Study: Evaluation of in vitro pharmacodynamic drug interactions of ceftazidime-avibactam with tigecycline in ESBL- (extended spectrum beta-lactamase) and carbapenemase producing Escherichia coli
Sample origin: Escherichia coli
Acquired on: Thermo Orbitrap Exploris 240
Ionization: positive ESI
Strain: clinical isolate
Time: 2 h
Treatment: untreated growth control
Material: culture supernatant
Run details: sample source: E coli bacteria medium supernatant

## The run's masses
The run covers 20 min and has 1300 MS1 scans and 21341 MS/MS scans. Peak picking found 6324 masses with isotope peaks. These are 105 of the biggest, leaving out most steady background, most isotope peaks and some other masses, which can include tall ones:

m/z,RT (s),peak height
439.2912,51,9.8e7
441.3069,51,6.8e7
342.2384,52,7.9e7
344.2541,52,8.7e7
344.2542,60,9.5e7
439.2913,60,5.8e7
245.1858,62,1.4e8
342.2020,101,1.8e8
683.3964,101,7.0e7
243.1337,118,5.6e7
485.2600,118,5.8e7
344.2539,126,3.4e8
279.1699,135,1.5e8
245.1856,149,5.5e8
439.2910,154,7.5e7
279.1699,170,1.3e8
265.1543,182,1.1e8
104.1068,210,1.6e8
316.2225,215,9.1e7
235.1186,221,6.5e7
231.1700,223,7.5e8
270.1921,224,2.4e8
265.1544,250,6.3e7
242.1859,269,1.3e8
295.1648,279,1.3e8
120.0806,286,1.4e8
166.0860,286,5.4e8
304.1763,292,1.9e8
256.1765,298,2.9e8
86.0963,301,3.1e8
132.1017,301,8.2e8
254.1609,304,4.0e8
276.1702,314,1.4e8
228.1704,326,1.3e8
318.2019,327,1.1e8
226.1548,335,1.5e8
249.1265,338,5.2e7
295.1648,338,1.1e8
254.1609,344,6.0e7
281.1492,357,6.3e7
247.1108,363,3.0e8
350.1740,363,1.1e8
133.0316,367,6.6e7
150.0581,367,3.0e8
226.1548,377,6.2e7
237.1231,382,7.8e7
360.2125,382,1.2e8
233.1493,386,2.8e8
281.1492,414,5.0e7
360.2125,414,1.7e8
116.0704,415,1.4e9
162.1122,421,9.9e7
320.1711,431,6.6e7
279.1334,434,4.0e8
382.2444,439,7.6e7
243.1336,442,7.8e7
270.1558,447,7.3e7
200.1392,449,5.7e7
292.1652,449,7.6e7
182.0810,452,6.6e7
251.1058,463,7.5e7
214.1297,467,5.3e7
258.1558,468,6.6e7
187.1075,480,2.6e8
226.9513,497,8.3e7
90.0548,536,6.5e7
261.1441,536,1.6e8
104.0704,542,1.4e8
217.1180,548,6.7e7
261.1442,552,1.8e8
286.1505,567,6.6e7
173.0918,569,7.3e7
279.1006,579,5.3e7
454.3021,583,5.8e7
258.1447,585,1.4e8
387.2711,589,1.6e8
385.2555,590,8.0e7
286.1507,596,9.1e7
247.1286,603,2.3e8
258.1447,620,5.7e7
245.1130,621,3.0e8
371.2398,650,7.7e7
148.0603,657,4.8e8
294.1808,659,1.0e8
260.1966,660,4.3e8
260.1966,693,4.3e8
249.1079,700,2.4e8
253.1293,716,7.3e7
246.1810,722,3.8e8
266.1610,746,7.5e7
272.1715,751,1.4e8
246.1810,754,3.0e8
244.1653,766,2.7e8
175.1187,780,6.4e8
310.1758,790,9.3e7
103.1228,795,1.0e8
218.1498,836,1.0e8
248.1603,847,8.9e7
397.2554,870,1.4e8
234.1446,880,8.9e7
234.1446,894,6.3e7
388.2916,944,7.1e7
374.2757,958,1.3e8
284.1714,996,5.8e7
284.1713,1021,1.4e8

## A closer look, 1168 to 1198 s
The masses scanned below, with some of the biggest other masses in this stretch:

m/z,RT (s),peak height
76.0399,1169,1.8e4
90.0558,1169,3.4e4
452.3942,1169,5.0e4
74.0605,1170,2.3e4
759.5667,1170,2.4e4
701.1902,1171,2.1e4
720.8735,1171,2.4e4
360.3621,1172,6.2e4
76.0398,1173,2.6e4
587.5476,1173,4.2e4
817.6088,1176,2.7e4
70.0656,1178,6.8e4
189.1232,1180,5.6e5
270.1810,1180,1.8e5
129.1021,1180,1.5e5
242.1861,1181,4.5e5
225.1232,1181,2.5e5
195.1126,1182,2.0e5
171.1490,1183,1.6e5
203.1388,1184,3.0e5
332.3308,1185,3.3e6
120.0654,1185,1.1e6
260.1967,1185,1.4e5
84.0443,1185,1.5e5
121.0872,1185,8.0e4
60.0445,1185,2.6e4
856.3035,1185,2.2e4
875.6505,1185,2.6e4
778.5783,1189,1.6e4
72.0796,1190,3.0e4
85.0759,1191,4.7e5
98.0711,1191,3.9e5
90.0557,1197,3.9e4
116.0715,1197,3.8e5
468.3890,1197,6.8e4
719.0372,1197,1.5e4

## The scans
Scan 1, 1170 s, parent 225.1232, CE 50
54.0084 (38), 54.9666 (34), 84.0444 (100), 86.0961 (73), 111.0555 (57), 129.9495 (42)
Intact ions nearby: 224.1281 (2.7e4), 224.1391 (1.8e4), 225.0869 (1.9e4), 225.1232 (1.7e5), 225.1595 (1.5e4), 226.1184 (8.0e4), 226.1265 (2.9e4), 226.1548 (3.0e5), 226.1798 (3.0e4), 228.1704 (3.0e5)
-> Fragments: 111.0555 C5H7N2O+, 86.0961 C5H12N+, 84.0444 C4H6NO+. Ion formula C11H17N2O3+; adduct and structure open. Estimated probability 0.99.

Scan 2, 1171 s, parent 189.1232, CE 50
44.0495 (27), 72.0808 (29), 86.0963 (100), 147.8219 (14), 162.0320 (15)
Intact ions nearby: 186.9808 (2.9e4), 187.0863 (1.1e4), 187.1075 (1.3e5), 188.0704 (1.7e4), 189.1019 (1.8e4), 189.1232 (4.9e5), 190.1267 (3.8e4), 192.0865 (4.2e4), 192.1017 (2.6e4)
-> Fragments: 86.0963 C5H12N+, 72.0808 C4H10N+, 44.0495 C2H6N+. C8H17N2O3+; most likely C8H16N2O3 as [M+H]+. No structure assigned. Estimated probability 0.91.
Structure candidates for C8H16N2O3 [M+H]+, most likely first: Gly-Ile, CCC(C)C(NC(=O)CN)C(=O)O 29%; other 71%

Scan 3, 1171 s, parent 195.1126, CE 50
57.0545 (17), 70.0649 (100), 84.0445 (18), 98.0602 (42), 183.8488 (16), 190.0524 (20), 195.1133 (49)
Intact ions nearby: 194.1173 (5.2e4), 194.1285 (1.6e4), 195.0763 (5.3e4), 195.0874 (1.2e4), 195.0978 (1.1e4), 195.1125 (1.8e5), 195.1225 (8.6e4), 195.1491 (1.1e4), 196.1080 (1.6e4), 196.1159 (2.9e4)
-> Assigned product ions: 98.0602 C5H8NO+, 84.0445 C4H6NO+, 70.0649 C4H8N+. Ion formula C10H15N2O2+; adduct and structure open. Estimated probability 0.95.
Structure candidates for C10H14N2O2 [M+H]+, most likely first: O=C1C2CCCN2C(=O)C2CCCN12 44%; other 56%

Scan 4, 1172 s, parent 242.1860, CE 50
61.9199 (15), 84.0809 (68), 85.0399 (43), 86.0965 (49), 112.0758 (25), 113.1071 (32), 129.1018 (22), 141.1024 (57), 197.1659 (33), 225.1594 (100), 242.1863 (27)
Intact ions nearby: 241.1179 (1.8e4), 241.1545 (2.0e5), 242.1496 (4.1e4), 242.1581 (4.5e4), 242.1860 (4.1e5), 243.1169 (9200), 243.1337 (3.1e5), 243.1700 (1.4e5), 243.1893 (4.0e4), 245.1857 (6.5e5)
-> Fragment formulas: 225.1594 C12H21N2O2+, 141.1024 C7H13N2O+, 113.1071 C6H13N2+, 86.0965 C5H12N+, 85.0399 C3H5N2O+, 84.0809 C5H10N+. C12H24N3O2+; most likely C12H23N3O2 as [M+H]+. No structure assigned. Estimated probability 0.73.
Structure candidates for C12H23N3O2 [M+H]+, most likely first: 3-(4-aminobutyl)-6-(2-methylpropyl)piperazine-2,5-dione, CC(C)CC1NC(=O)C(CCCCN)NC1=O 23%; 3-(4-aminobutyl)-6-[(2S)-butan-2-yl]piperazine-2,5-dione, CCC(C)C1NC(=O)C(CCCCN)NC1=O (in silico) 4%; other 73%

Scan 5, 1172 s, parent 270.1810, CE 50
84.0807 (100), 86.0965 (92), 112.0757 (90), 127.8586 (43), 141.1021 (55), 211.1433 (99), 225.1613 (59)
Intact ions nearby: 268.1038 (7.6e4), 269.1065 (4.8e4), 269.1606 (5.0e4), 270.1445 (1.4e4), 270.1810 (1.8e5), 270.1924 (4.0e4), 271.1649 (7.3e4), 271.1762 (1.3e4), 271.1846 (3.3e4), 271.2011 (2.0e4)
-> Ion formula C13H24N3O3+; adduct and structure open. Estimated probability 0.94.

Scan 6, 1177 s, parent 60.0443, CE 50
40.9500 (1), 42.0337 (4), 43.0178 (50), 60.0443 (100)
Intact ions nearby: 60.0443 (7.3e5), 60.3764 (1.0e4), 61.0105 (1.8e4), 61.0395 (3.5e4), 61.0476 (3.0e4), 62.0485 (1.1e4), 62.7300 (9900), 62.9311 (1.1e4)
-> Peaks explained: 43.0178 C2H3O+, 42.0337 C2H4N+. Ion formula C2H6NO+; adduct and structure open. Estimated probability 1.00. Likely class: Carboximidic acids and derivatives.

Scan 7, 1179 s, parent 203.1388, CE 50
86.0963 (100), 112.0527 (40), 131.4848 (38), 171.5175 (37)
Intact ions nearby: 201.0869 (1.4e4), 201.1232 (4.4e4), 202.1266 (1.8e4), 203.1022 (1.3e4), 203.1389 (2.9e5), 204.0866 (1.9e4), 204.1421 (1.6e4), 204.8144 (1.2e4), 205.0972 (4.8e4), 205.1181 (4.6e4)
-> C9H19N2O3+; most likely C9H18N2O3 as [M+H]+. No structure assigned. This scan alone may not settle the call. Estimated probability 0.92.
Structure candidates for C9H18N2O3 [M+H]+, most likely first: Ala-Leu, CC(C)CC(NC(=O)C(C)N)C(=O)O 48%; Ala-Ile, CCC(C)C(NC(=O)C(C)N)C(=O)O 9%; other 43%

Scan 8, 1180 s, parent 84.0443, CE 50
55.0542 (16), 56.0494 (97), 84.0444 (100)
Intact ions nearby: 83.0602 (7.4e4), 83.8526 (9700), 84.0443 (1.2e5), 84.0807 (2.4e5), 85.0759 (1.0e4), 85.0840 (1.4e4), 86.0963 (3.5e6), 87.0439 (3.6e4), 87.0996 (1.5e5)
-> C4H6NO+; most likely C4H5NO as [M+H]+. No structure assigned. Estimated probability 0.80. The spectrum may be mixed.

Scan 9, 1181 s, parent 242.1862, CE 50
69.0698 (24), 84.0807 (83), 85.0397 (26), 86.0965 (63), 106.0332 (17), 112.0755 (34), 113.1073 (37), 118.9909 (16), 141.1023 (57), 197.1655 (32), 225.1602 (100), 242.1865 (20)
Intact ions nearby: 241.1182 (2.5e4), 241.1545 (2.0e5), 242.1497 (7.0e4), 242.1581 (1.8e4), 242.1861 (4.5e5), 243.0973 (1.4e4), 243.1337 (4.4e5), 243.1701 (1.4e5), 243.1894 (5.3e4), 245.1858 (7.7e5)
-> Fragments: 225.1602 C12H21N2O2+, 84.0807 C5H10N+. C12H24N3O2+; most likely C12H23N3O2 as [M+H]+. No structure assigned. Estimated probability 0.74.
Structure candidates for C12H23N3O2 [M+H]+, most likely first: 3-(4-aminobutyl)-6-(2-methylpropyl)piperazine-2,5-dione, CC(C)CC1NC(=O)C(CCCCN)NC1=O 34%; 3-(4-aminobutyl)-6-[(2S)-butan-2-yl]piperazine-2,5-dione, CCC(C)C1NC(=O)C(CCCCN)NC1=O (in silico) 12%; other 54%

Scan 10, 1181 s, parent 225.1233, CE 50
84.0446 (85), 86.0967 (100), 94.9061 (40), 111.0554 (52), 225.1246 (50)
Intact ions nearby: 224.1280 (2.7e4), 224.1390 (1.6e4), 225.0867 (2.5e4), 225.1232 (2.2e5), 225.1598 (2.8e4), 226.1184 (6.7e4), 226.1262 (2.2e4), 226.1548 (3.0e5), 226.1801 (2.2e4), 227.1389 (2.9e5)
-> Fragment formulas: 111.0554 C5H7N2O+, 86.0967 C5H12N+, 84.0446 C4H6NO+. Ion formula C11H17N2O3+; adduct and structure open. Estimated probability 0.95. Likely class: Carboxylic acids and derivatives.
Structure candidates, most likely first: Pyroglutamylleucine, CC(C)CC(NC(=O)C1CCC(=O)N1)C(=O)O as [M+H-H2O]+ 15%; 2-[4-(methylamino)butan-2-yloxy]pyridine-3-carboxylic acid, CNCCC(C)Oc1ncccc1C(=O)O as [M+H]+ 3%; other 82%

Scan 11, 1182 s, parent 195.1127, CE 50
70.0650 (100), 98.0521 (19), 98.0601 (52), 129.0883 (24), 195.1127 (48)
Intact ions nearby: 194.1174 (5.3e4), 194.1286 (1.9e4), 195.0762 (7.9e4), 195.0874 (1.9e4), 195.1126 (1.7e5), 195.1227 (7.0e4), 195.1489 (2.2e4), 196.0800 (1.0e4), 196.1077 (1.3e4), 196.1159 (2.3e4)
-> Ion formula C10H15N2O2+; adduct and structure open. Estimated probability 0.99.

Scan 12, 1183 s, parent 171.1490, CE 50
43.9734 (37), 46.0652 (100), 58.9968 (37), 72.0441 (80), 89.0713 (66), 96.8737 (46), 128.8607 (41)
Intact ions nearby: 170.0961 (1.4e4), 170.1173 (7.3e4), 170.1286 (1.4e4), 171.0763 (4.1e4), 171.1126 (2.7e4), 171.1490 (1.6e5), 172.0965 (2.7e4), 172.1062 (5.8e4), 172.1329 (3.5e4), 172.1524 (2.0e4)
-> Peaks explained: 89.0713 C3H9N2O+, 72.0441 C3H6NO+, 46.0652 C2H8N+. Ion formula C9H19N2O+; adduct and structure open. Estimated probability 0.97.
Structure candidates for C9H18N2O [M+H]+, most likely first: 3-Cyclohexyl-1,1-dimethylurea, CN(C)C(=O)NC1CCCCC1 13%; other 87%

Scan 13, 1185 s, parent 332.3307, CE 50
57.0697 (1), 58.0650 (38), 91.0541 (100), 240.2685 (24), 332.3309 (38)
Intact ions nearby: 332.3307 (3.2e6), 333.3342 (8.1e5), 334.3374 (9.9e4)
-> Fragments: 240.2685 C16H34N+, 91.0541 C7H7+, 58.0650 C3H8N+. Benzyl-dimethyl-tetradecylammonium, CCCCCCCCCCCCCC[N+](C)(C)Cc1ccccc1 or a close isomer (C23H42N, [M]+). Estimated probability 0.97. Likely class: Benzene and substituted derivatives.

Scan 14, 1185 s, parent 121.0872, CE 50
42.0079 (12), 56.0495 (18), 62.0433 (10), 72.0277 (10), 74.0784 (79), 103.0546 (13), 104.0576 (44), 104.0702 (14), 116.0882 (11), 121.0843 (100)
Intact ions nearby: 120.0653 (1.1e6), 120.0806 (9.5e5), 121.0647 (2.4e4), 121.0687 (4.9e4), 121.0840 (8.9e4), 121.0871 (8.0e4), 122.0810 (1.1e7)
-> Low-mass fragments fit 56.0495 C3H6N+. The spectrum may be mixed.

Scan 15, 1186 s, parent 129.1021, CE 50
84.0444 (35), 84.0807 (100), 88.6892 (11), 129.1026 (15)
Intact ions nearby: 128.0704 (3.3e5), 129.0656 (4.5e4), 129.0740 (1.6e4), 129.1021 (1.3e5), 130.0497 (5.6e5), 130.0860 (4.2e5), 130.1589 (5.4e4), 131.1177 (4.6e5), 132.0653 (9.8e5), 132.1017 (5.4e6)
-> Assigned product ions: 84.0807 C5H10N+, 84.0444 C4H6NO+. C6H13N2O+; most likely C6H12N2O as [M+H]+. No structure assigned. Estimated probability 0.70.

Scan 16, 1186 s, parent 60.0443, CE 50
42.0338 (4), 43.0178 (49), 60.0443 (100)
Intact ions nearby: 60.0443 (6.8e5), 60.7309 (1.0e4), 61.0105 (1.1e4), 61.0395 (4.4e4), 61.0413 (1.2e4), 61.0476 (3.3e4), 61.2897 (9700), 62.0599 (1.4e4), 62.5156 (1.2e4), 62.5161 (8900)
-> Fragment formulas: 43.0178 C2H3O+, 42.0338 C2H4N+. Ion formula C2H6NO+; adduct and structure open. Estimated probability 1.00.

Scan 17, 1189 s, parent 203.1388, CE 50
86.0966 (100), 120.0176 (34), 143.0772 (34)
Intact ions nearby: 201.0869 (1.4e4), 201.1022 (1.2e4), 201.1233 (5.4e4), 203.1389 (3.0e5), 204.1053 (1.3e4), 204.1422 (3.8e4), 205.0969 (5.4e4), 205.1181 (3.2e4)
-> C9H19N2O3+; most likely C9H18N2O3 as [M+H]+. No structure assigned. Estimated probability 0.72.
Structure candidates for C9H18N2O3 [M+H]+, most likely first: Leu-ala, CC(C)CC(N)C(=O)NC(C)C(=O)O 15%; Ala-Leu, CC(C)CC(NC(=O)C(C)N)C(=O)O 4%; other 81%

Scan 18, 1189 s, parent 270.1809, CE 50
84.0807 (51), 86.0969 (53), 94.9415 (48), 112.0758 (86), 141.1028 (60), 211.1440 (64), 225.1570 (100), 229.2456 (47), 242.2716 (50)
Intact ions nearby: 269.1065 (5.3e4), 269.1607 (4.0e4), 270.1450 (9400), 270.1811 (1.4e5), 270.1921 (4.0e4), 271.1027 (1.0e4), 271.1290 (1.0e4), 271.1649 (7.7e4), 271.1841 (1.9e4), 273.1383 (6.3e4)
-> Peaks explained: 211.1440 C11H19N2O2+, 141.1028 C7H13N2O+, 112.0758 C6H10NO+. Ion formula C13H24N3O3+; adduct and structure open. Estimated probability 0.94.

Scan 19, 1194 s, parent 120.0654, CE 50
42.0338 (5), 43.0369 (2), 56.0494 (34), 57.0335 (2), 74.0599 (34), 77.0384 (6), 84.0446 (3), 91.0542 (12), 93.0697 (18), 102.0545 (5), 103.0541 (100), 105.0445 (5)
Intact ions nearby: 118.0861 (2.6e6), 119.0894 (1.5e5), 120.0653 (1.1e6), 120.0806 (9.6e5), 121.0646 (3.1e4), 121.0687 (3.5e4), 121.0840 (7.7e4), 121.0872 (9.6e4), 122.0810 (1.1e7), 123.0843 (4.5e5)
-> Assigned ions: 102.0545 C4H8NO2+, 74.0599 C3H8NO+, 56.0494 C3H6N+, 42.0338 C2H4N+. Ion formula C4H10NO3+; adduct and structure open.

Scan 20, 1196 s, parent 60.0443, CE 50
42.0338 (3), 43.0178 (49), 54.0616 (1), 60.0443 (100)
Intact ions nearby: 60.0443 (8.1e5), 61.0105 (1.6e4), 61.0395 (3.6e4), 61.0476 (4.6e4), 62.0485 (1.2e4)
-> Ion formula C2H6NO+; adduct and structure open. May be an in-source fragment. Estimated probability 1.00.

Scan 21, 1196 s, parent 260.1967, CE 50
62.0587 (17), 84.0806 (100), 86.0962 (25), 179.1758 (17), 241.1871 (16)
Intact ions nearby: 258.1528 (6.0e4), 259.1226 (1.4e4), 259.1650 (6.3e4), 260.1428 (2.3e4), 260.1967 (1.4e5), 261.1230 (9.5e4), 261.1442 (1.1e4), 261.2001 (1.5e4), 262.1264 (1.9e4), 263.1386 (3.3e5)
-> Peaks explained: 86.0962 C5H12N+, 84.0806 C5H10N+. [M+H]+ of C12H25N3O3; probably H-Lys-Leu-OH, CC(C)CC(NC(=O)C(N)CCCCN)C(=O)O or a near isomer. Estimated probability 0.71. Likely class: Carboxylic acids and derivatives.

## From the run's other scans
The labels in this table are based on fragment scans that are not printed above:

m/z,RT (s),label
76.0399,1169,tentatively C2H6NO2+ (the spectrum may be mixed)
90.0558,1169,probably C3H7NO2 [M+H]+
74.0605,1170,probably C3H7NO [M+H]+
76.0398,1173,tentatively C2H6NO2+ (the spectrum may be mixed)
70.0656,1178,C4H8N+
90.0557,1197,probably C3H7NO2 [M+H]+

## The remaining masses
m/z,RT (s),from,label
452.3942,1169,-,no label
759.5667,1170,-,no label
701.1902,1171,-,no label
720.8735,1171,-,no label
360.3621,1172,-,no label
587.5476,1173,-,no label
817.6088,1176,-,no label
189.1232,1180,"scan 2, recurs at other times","probably C8H16N2O3 [M+H]+ (perhaps background, or a peak's tail)"
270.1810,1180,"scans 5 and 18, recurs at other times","C13H24N3O3+ (perhaps background, or a peak's tail)"
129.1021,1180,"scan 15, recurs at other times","probably C6H12N2O [M+H]+ (perhaps background, or a peak's tail)"
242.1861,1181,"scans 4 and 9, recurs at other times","probably C12H23N3O2 [M+H]+ (perhaps background, or a peak's tail)"
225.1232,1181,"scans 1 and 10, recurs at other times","C11H17N2O3+ (perhaps background, or a peak's tail)"
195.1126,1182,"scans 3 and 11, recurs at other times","C10H15N2O2+ (perhaps background, or a peak's tail)"
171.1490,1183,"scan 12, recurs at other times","C9H19N2O+ (perhaps background, or a peak's tail)"
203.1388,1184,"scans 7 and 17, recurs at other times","probably C9H18N2O3 [M+H]+ (perhaps background, or a peak's tail)"
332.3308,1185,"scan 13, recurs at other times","Benzyl-dimethyl-tetradecylammonium or an isomer, C23H42N [M]+, usually a lab contaminant (perhaps background, or a peak's tail)"
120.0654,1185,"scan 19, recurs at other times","probably C4H10NO3+ (perhaps background, or a peak's tail)"
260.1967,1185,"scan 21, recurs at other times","likely H-Lys-Leu-OH or an isomer, C12H25N3O3 [M+H]+ (perhaps background, or a peak's tail)"
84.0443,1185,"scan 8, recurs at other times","probably C4H5NO [M+H]+ (the spectrum may be mixed) (perhaps background, or a peak's tail)"
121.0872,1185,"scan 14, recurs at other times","no label (perhaps background, or a peak's tail)"
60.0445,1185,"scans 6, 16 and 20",C2H6NO+
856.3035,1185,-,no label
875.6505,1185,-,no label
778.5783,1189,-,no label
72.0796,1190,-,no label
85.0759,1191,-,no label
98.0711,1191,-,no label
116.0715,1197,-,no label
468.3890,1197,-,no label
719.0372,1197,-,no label